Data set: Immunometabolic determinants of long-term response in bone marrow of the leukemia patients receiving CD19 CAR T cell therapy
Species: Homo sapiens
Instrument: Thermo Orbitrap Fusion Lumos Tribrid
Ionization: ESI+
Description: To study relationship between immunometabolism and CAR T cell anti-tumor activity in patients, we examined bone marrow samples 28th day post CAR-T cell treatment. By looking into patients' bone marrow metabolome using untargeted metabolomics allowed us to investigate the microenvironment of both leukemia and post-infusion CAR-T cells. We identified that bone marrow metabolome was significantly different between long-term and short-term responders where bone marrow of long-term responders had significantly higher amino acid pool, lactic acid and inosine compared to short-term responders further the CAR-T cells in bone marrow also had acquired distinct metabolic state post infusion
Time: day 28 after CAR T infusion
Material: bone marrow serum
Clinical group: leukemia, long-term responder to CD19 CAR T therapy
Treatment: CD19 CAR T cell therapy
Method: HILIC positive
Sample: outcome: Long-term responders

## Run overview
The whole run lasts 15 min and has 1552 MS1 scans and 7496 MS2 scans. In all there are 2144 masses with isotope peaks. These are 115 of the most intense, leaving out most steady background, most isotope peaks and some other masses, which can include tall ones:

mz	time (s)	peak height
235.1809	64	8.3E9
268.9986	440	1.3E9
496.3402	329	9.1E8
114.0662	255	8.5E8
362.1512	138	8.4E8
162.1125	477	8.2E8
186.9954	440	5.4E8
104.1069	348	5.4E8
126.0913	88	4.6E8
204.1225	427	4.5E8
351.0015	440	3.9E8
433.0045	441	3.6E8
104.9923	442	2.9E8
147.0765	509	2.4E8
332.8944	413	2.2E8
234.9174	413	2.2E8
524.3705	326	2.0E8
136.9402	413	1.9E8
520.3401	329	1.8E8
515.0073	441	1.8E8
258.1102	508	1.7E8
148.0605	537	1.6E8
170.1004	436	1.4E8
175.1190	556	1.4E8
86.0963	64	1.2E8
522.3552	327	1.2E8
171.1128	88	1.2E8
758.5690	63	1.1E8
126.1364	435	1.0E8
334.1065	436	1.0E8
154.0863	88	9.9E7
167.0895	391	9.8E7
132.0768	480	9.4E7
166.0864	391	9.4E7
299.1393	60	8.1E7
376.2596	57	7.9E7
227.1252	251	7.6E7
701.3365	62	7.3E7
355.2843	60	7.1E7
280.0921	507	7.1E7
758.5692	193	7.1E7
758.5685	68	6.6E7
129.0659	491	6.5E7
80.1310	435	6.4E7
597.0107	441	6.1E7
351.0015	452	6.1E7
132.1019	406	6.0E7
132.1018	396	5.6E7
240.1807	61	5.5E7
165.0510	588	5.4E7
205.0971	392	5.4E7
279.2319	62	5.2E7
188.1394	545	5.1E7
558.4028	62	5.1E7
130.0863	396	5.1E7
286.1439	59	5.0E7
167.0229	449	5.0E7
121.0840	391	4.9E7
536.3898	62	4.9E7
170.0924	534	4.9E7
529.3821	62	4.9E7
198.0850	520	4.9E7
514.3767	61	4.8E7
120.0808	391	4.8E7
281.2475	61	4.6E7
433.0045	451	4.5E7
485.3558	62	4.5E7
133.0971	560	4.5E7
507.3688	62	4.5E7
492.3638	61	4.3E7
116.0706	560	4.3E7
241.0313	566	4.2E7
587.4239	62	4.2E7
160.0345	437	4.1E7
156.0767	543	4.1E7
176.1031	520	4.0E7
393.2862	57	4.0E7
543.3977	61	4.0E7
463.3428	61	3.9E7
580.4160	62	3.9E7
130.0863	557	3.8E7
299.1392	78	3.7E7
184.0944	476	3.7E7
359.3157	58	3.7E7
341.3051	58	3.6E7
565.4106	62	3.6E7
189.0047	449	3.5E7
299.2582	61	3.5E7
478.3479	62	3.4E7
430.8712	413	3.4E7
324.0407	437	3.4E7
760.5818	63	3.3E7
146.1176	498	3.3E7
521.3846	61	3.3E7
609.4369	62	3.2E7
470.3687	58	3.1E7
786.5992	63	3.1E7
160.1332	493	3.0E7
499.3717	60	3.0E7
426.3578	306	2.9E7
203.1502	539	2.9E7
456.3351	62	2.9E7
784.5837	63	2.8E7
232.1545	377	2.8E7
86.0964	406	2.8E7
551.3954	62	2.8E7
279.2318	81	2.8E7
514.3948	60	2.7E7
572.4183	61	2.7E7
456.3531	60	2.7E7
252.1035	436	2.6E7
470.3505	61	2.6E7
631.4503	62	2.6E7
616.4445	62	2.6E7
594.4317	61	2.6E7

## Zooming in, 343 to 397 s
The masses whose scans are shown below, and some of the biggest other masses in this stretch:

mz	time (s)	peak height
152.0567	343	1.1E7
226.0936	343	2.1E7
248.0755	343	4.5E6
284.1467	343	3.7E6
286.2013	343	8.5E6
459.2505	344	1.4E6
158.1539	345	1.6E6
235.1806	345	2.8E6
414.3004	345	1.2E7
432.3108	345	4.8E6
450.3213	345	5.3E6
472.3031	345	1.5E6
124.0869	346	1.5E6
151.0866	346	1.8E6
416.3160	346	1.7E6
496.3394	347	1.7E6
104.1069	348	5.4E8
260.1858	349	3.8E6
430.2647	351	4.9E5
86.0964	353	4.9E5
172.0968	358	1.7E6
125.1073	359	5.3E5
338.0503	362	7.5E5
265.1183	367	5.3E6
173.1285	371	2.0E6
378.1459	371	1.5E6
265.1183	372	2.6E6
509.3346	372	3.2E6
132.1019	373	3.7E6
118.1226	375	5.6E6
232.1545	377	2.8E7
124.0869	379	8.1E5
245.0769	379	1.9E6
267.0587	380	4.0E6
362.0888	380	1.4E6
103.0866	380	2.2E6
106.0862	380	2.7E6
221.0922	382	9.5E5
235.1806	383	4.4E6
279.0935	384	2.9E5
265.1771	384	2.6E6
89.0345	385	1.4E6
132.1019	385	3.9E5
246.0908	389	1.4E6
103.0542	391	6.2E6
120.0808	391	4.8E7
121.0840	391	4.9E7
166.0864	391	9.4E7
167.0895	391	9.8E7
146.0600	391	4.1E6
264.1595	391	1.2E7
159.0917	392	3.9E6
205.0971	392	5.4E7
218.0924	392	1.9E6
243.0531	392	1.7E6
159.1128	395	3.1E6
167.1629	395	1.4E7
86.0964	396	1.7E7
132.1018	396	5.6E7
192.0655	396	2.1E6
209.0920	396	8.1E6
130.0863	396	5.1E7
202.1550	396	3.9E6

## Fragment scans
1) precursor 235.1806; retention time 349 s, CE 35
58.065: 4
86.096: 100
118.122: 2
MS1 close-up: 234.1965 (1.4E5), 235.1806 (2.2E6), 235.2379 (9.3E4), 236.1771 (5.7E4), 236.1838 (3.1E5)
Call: C14H23N2O+; most likely C14H22N2O as [M+H]+. No structure assigned. Estimated probability 0.90.
Peak assignments: 58.065 C3H8N+; 86.096 C5H12N+

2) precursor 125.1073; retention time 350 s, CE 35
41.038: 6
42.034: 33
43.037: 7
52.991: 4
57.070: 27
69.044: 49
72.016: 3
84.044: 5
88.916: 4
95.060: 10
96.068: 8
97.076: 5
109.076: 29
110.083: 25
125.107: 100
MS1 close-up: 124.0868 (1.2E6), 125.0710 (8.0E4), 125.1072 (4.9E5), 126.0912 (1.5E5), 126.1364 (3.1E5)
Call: The ion is C7H13N2+. Estimated probability 1.00. Likely class: Azoles.
Peak assignments: 41.038 C3H5+; 42.034 C2H4N+; 57.070 C4H9+; 69.044 C3H5N2+; 95.060 C5H7N2+; 97.076 C5H9N2+; 109.076 C6H9N2+; 125.107 C7H13N2+ (precursor)

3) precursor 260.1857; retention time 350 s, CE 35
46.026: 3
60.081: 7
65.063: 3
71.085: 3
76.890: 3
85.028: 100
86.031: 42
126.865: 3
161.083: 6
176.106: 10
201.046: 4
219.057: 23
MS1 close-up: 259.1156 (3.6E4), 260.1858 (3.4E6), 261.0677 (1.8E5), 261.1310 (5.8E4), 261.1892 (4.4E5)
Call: The ion is C13H26NO4+. Estimated probability 1.00.
Peak assignments: 60.081 C3H10N+; 85.028 C4H5O2+; 176.106 C11H14NO+

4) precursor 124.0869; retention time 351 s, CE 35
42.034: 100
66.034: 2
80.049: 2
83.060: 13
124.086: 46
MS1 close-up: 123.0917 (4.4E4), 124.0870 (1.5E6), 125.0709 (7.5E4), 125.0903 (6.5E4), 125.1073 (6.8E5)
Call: The ion is C6H10N3+. Estimated probability 0.98.
Peak assignments: 42.034 C2H4N+; 83.060 C4H7N2+; 124.086 C6H10N3+ (precursor)

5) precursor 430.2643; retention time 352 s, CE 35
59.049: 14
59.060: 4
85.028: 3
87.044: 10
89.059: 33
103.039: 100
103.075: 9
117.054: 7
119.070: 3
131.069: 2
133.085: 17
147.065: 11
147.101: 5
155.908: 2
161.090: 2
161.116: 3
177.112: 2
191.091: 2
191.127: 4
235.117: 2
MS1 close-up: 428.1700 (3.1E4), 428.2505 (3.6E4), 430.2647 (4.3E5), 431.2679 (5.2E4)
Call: [M+NH4]+ of C18H36O10; best candidate, uncertain: CCOC(=O)COCCOCCOCCOCCOCCOCCOCCO. Estimated probability 0.66. Likely class: Carboxylic acids and derivatives.
Peak assignments: 59.049 C3H7O+; 87.044 C4H7O2+; 89.059 C4H9O2+; 103.039 C4H7O3+; 103.075 C5H11O2+; 117.054 C5H9O3+; 133.085 C6H13O3+; 147.065 C6H11O4+; 147.101 C7H15O3+
Structure candidates for C18H36O10 [M+NH4]+, most likely first: CCOC(=O)COCCOCCOCCOCCOCCOCCOCCO, p=0.66; COC(=O)CCOCCOCCOCCOCCOCCOCCOCCO, p=0.05; other, p=0.29

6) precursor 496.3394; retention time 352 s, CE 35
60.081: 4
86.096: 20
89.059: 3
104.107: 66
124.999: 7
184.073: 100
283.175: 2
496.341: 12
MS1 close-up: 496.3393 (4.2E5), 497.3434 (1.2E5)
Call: Lipid: LPC 16:0 (C24H50NO7P, [M+H]+).
Peak assignments: 60.081 C3H10N+; 86.096 C5H12N+; 104.107 C5H14NO+; 124.999 C2H6O4P+; 184.073 C5H15NO4P+; 496.341 C24H51NO7P+ (precursor)

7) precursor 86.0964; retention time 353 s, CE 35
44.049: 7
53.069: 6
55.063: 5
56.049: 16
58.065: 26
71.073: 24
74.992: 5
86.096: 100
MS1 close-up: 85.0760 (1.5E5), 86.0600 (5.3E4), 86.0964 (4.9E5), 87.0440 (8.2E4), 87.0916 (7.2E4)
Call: The ion is C5H12N+. Estimated probability 0.99.
Peak assignments: 44.049 C2H6N+; 56.049 C3H6N+; 58.065 C3H8N+; 86.096 C5H12N+ (precursor)

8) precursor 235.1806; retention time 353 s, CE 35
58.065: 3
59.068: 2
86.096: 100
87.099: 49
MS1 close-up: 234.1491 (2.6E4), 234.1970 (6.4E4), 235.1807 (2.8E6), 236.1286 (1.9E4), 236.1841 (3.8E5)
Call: C14H23N2O+; most likely C14H22N2O as [M+H]+. No structure assigned. Estimated probability 0.99.
Peak assignments: 86.096 C5H12N+

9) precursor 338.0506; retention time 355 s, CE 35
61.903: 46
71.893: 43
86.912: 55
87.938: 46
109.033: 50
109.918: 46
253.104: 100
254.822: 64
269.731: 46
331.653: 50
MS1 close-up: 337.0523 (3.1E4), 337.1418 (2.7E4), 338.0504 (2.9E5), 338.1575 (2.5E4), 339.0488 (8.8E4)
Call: Likely inorganic or metal-containing ion. Estimated probability 0.65.

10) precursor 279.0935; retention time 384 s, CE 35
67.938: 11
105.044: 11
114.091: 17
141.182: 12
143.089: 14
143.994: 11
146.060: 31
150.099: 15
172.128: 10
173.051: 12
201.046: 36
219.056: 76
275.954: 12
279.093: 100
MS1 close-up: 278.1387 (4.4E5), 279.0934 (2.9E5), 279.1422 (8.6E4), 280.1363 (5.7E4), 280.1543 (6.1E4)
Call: Tentative composition C18H16OP+. Some main peaks are unassigned, so the spectrum may be mixed.

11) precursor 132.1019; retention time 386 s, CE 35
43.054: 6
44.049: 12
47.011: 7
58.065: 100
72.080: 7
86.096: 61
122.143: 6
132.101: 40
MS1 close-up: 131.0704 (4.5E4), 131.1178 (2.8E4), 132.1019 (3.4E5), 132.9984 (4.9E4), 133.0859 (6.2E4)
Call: C6H14NO2+; most likely C6H13NO2 as [M+H]+. No structure assigned. Estimated probability 0.74.
Peak assignments: 43.054 C3H7+; 44.049 C2H6N+; 58.065 C3H8N+; 72.080 C4H10N+; 86.096 C5H12N+; 132.101 C6H14NO2+ (precursor)
Structure candidates, most likely first: carboxymethyl-ethyl-dimethylazanium, CC[N+](C)(C)CC(=O)O as [M]+, p=0.07; N,N-Diethylglycine, CCN(CC)CC(=O)O as [M+H]+, p=0.06; other, p=0.87

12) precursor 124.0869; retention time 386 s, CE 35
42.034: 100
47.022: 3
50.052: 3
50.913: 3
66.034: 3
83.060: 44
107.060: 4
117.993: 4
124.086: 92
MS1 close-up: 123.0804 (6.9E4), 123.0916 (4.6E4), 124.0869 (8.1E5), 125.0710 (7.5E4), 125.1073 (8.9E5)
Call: The ion is C6H10N3+. Estimated probability 0.98.
Peak assignments: 42.034 C2H4N+; 83.060 C4H7N2+; 124.086 C6H10N3+ (precursor)

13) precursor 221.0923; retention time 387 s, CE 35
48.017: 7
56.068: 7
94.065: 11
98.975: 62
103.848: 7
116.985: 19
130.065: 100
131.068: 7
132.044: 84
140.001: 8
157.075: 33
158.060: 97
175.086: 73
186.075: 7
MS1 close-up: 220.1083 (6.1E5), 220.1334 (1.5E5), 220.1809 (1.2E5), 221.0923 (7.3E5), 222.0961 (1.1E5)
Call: C11H13N2O3+; most likely C11H12N2O3 as [M+H]+. No structure assigned. Estimated probability 0.98.
Peak assignments: 94.065 C6H8N+; 130.065 C9H8N+; 132.044 C8H6NO+; 157.075 C10H9N2+; 158.060 C10H8NO+; 175.086 C10H11N2O+
Structure candidates for C11H12N2O3 [M+H]+, most likely first: Oxindolylalanine, NC(CC1C(=O)Nc2ccccc21)C(=O)O, p=0.48; O=C(O)C1CC2c3ccccc3NOC2N1, p=0.08; O=C(O)C1CC2(O)c3ccccc3NC2N1, p=0.03; other, p=0.41

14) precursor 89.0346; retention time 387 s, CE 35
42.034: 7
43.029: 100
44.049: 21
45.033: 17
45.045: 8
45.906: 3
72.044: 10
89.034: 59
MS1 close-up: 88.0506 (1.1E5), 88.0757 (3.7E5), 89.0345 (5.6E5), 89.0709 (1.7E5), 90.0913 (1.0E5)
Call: C2H5N2O2+; most likely C2H4N2O2 as [M+H]+. No structure assigned. Estimated probability 0.98. Likely class: Carboxylic acids and derivatives.

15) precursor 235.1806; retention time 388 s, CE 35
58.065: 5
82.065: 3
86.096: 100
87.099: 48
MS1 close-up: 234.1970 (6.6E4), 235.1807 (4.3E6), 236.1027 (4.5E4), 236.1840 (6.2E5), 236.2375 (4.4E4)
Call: C14H23N2O+; most likely C14H22N2O as [M+H]+. No structure assigned. Estimated probability 0.99. Likely class: Benzene and substituted derivatives.
Peak assignments: 58.065 C3H8N+; 86.096 C5H12N+

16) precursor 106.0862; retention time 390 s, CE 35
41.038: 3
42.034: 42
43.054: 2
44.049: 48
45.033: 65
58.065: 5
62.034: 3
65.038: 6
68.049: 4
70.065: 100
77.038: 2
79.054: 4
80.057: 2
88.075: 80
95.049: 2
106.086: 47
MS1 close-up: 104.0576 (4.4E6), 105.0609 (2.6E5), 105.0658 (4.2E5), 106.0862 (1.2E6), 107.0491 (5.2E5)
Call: Neutral formula C4H11NO2 ([M+H]+); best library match Diethanolamine, SMILES OCCNCCO. No standard was run, so an isomer is possible.
Peak assignments: 41.038 C3H5+; 42.034 C2H4N+; 43.054 C3H7+; 44.049 C2H6N+; 45.033 C2H5O+; 70.065 C4H8N+; 88.075 C4H10NO+; 106.086 C4H12NO2+ (precursor)

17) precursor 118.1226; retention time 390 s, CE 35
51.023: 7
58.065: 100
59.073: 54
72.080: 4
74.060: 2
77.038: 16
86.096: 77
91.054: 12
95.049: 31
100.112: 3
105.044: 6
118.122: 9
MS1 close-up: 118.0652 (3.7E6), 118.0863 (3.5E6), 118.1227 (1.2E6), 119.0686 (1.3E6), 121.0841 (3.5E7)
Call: The ion is C6H16NO+. Estimated probability 1.00.
Peak assignments: 58.065 C3H8N+; 86.096 C5H12N+; 118.122 C6H16NO+ (precursor)
Structure candidates for C6H15NO [M+H]+, most likely first: N,N-diethylethanamine oxide, CC[N+]([O-])(CC)CC, p=0.10; other, p=0.90

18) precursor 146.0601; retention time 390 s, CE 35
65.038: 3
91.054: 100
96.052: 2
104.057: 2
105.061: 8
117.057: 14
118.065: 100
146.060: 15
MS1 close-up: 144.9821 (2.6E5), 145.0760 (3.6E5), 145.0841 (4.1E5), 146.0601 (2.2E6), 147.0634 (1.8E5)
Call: The ion is C9H8NO+. May be an in-source fragment. Estimated probability 1.00.
Peak assignments: 91.054 C7H7+; 117.057 C8H7N+•; 118.065 C8H8N+; 146.060 C9H8NO+ (precursor)

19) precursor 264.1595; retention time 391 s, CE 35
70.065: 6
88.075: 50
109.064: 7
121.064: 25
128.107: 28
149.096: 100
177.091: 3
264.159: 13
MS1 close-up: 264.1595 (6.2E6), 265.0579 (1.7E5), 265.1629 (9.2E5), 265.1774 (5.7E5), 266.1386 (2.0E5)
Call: The ion is C15H22NO3+. Estimated probability 1.00. Likely class: Organooxygen compounds.
Peak assignments: 70.065 C4H8N+; 88.075 C4H10NO+; 109.064 C7H9O+; 121.064 C8H9O+; 128.107 C7H14NO+; 149.096 C10H13O+; 264.159 C15H22NO3+ (precursor)

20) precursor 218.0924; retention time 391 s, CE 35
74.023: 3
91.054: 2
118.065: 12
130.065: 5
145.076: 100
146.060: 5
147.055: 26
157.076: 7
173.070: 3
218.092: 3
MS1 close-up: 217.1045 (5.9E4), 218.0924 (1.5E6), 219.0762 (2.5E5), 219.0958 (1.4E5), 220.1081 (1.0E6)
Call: C11H12N3O2+; most likely C11H11N3O2 as [M+H]+. No structure assigned. Estimated probability 0.86.
Peak assignments: 118.065 C8H8N+; 130.065 C9H8N+; 145.076 C9H9N2+; 146.060 C9H8NO+; 147.055 C8H7N2O+; 157.076 C10H9N2+; 218.092 C11H12N3O2+ (precursor)

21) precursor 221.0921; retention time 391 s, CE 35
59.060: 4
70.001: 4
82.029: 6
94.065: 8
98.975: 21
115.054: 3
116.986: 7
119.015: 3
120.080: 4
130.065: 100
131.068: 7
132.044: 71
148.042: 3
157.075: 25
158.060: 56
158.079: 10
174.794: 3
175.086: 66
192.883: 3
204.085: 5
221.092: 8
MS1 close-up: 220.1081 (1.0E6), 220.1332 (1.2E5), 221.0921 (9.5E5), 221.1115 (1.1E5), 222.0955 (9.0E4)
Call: C11H13N2O3+; most likely C11H12N2O3 as [M+H]+. No structure assigned. Estimated probability 0.98.
Peak assignments: 82.029 C4H4NO+; 94.065 C6H8N+; 120.080 C8H10N+; 130.065 C9H8N+; 132.044 C8H6NO+; 157.075 C10H9N2+; 158.060 C10H8NO+; 175.086 C10H11N2O+; 221.092 C11H13N2O3+ (precursor)
Structure candidates for C11H12N2O3 [M+H]+, most likely first: Oxindolylalanine, NC(CC1C(=O)Nc2ccccc21)C(=O)O, p=0.48; O=C(O)C1CC2c3ccccc3NOC2N1, p=0.08; O=C(O)C1CC2(O)c3ccccc3NC2N1, p=0.03; other, p=0.41

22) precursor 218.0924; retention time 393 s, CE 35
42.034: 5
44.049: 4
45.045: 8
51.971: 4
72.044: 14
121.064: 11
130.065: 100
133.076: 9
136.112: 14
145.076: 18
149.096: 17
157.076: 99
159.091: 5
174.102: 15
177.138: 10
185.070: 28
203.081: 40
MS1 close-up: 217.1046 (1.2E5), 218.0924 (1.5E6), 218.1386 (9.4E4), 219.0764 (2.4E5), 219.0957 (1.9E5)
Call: Tentative composition C11H12N3O2+. Estimated probability 0.88.
Peak assignments: 42.034 C2H4N+; 44.049 C2H6N+; 72.044 C3H6NO+; 121.064 C8H9O+; 130.065 C9H8N+; 133.076 C8H9N2+; 145.076 C9H9N2+; 157.076 C10H9N2+; 159.091 C10H11N2+; 174.102 C10H12N3+

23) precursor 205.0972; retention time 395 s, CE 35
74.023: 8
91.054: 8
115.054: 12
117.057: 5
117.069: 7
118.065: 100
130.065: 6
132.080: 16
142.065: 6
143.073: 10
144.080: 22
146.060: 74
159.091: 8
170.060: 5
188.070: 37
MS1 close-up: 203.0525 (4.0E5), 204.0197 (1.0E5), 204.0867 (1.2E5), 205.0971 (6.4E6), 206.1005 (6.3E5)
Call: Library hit: Tryptophan; C11H12N2O2; [M+H]+; NC(Cc1c[nH]c2ccccc12)C(=O)O. Class: Organoheterocyclic compounds / Indoles and derivatives.
Peak assignments: 74.023 C2H4NO2+; 91.054 C7H7+; 115.054 C9H7+; 117.069 C9H9+; 118.065 C8H8N+; 130.065 C9H8N+ indolylmethyl (quinolinium); 132.080 C9H10N+; 142.065 C10H8N+; 143.073 C10H9N+•; 144.080 C10H10N+; 146.060 C9H8NO+; 159.091 C10H11N2+ tryptophan immonium; 170.060 C11H8NO+; 188.070 C11H10NO2+

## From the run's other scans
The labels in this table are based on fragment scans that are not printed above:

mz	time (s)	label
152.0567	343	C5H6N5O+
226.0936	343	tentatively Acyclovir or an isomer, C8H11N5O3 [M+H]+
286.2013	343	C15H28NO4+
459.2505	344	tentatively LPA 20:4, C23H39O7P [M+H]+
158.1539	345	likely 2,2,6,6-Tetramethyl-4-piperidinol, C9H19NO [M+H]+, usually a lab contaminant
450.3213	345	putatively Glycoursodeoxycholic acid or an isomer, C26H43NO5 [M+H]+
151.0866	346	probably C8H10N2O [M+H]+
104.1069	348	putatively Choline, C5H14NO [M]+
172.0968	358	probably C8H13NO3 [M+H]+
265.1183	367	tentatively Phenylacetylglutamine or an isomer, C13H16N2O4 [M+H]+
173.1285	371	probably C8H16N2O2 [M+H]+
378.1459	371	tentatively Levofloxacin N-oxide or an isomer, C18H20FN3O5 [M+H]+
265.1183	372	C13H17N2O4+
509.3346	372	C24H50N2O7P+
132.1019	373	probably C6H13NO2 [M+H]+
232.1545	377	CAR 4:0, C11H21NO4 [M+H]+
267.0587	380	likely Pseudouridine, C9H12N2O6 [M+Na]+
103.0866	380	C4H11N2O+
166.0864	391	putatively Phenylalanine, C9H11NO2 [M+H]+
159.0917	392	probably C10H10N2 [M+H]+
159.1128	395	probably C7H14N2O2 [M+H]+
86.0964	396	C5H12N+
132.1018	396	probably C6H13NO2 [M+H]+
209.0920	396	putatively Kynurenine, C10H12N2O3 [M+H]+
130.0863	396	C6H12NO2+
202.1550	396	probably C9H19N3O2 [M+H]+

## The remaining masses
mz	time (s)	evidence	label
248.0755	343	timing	probably [M+Na]+ of the molecule that gives 226.0936 (tentatively Acyclovir or an isomer)
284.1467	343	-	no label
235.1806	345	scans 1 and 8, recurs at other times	probably C14H22N2O [M+H]+ (perhaps background, or a peak's tail)
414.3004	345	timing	probably [M+H-2H2O]+ of the molecule that gives 450.3213 (putatively Glycoursodeoxycholic acid or an isomer)
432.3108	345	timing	probably [M+H-H2O]+ of the molecule that gives 450.3213 (putatively Glycoursodeoxycholic acid or an isomer)
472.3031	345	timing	probably [M+Na]+ of the molecule that gives 450.3213 (putatively Glycoursodeoxycholic acid or an isomer)
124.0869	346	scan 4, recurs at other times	C6H10N3+ (perhaps background, or a peak's tail)
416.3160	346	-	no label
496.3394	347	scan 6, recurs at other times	LPC 16:0, C24H50NO7P [M+H]+ (perhaps background, or a peak's tail)
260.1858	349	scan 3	C13H26NO4+
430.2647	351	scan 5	tentatively CCOC(=O)COCCOCCOCCOCCOCCOCCOCCO, C18H36O10 [M+NH4]+, usually a lab contaminant
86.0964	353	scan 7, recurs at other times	C5H12N+ (perhaps background, or a peak's tail)
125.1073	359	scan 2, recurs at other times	C7H13N2+ (perhaps background, or a peak's tail)
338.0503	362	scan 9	probably an inorganic or metal-containing ion
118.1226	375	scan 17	C6H16NO+
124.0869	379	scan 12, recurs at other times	C6H10N3+ (perhaps background, or a peak's tail)
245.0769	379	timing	probably [M+H]+ of the molecule that gives 267.0587 (likely Pseudouridine)
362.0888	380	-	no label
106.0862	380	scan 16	putatively Diethanolamine, C4H11NO2 [M+H]+, usually a lab contaminant
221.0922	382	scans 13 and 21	probably C11H12N2O3 [M+H]+
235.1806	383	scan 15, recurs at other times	probably C14H22N2O [M+H]+ (perhaps background, or a peak's tail)
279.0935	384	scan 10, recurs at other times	tentatively C18H16OP+ (the spectrum may be mixed) (perhaps background, or a peak's tail)
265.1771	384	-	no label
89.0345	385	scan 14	probably C2H4N2O2 [M+H]+
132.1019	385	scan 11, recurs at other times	probably C6H13NO2 [M+H]+ (perhaps background, or a peak's tail)
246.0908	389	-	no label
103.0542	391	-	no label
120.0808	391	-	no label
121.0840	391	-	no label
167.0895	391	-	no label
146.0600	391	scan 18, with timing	C9H8NO+, probably an in-source fragment of the molecule that gives 205.0971 (putatively Tryptophan)
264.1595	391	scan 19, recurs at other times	C15H22NO3+ (perhaps background, or a peak's tail)
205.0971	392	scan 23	putatively Tryptophan, C11H12N2O2 [M+H]+
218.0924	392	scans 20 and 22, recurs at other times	probably C11H11N3O2 [M+H]+ (perhaps background, or a peak's tail)
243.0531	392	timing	probably [M+K]+ of the molecule that gives 205.0971 (putatively Tryptophan)
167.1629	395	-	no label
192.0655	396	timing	probably [M+H-NH3]+ of the molecule that gives 209.0920 (putatively Kynurenine)

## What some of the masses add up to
- At 343 s, 2 masses probably come from one molecule, tentatively Acyclovir or an isomer (C8H11N5O3): 226.0936 [M+H]+ and 248.0755 [M+Na]+.
- At 345 s, 4 masses probably come from one molecule, putatively Glycoursodeoxycholic acid or an isomer (C26H43NO5): 450.3213 [M+H]+, 472.3031 [M+Na]+, 432.3108 [M+H-H2O]+ and 414.3004 [M+H-2H2O]+.
- At 380 s, 2 masses probably come from one molecule, likely Pseudouridine (C9H12N2O6): 267.0587 [M+Na]+ and 245.0769 [M+H]+.
- At 392 s, 3 masses probably come from one molecule, putatively Tryptophan (C11H12N2O2): 205.0971 [M+H]+, 243.0531 [M+K]+ and 146.0600 fragment.
- At 396 s, 2 masses probably come from one molecule, putatively Kynurenine (C10H12N2O3): 209.0920 [M+H]+ and 192.0655 [M+H-NH3]+.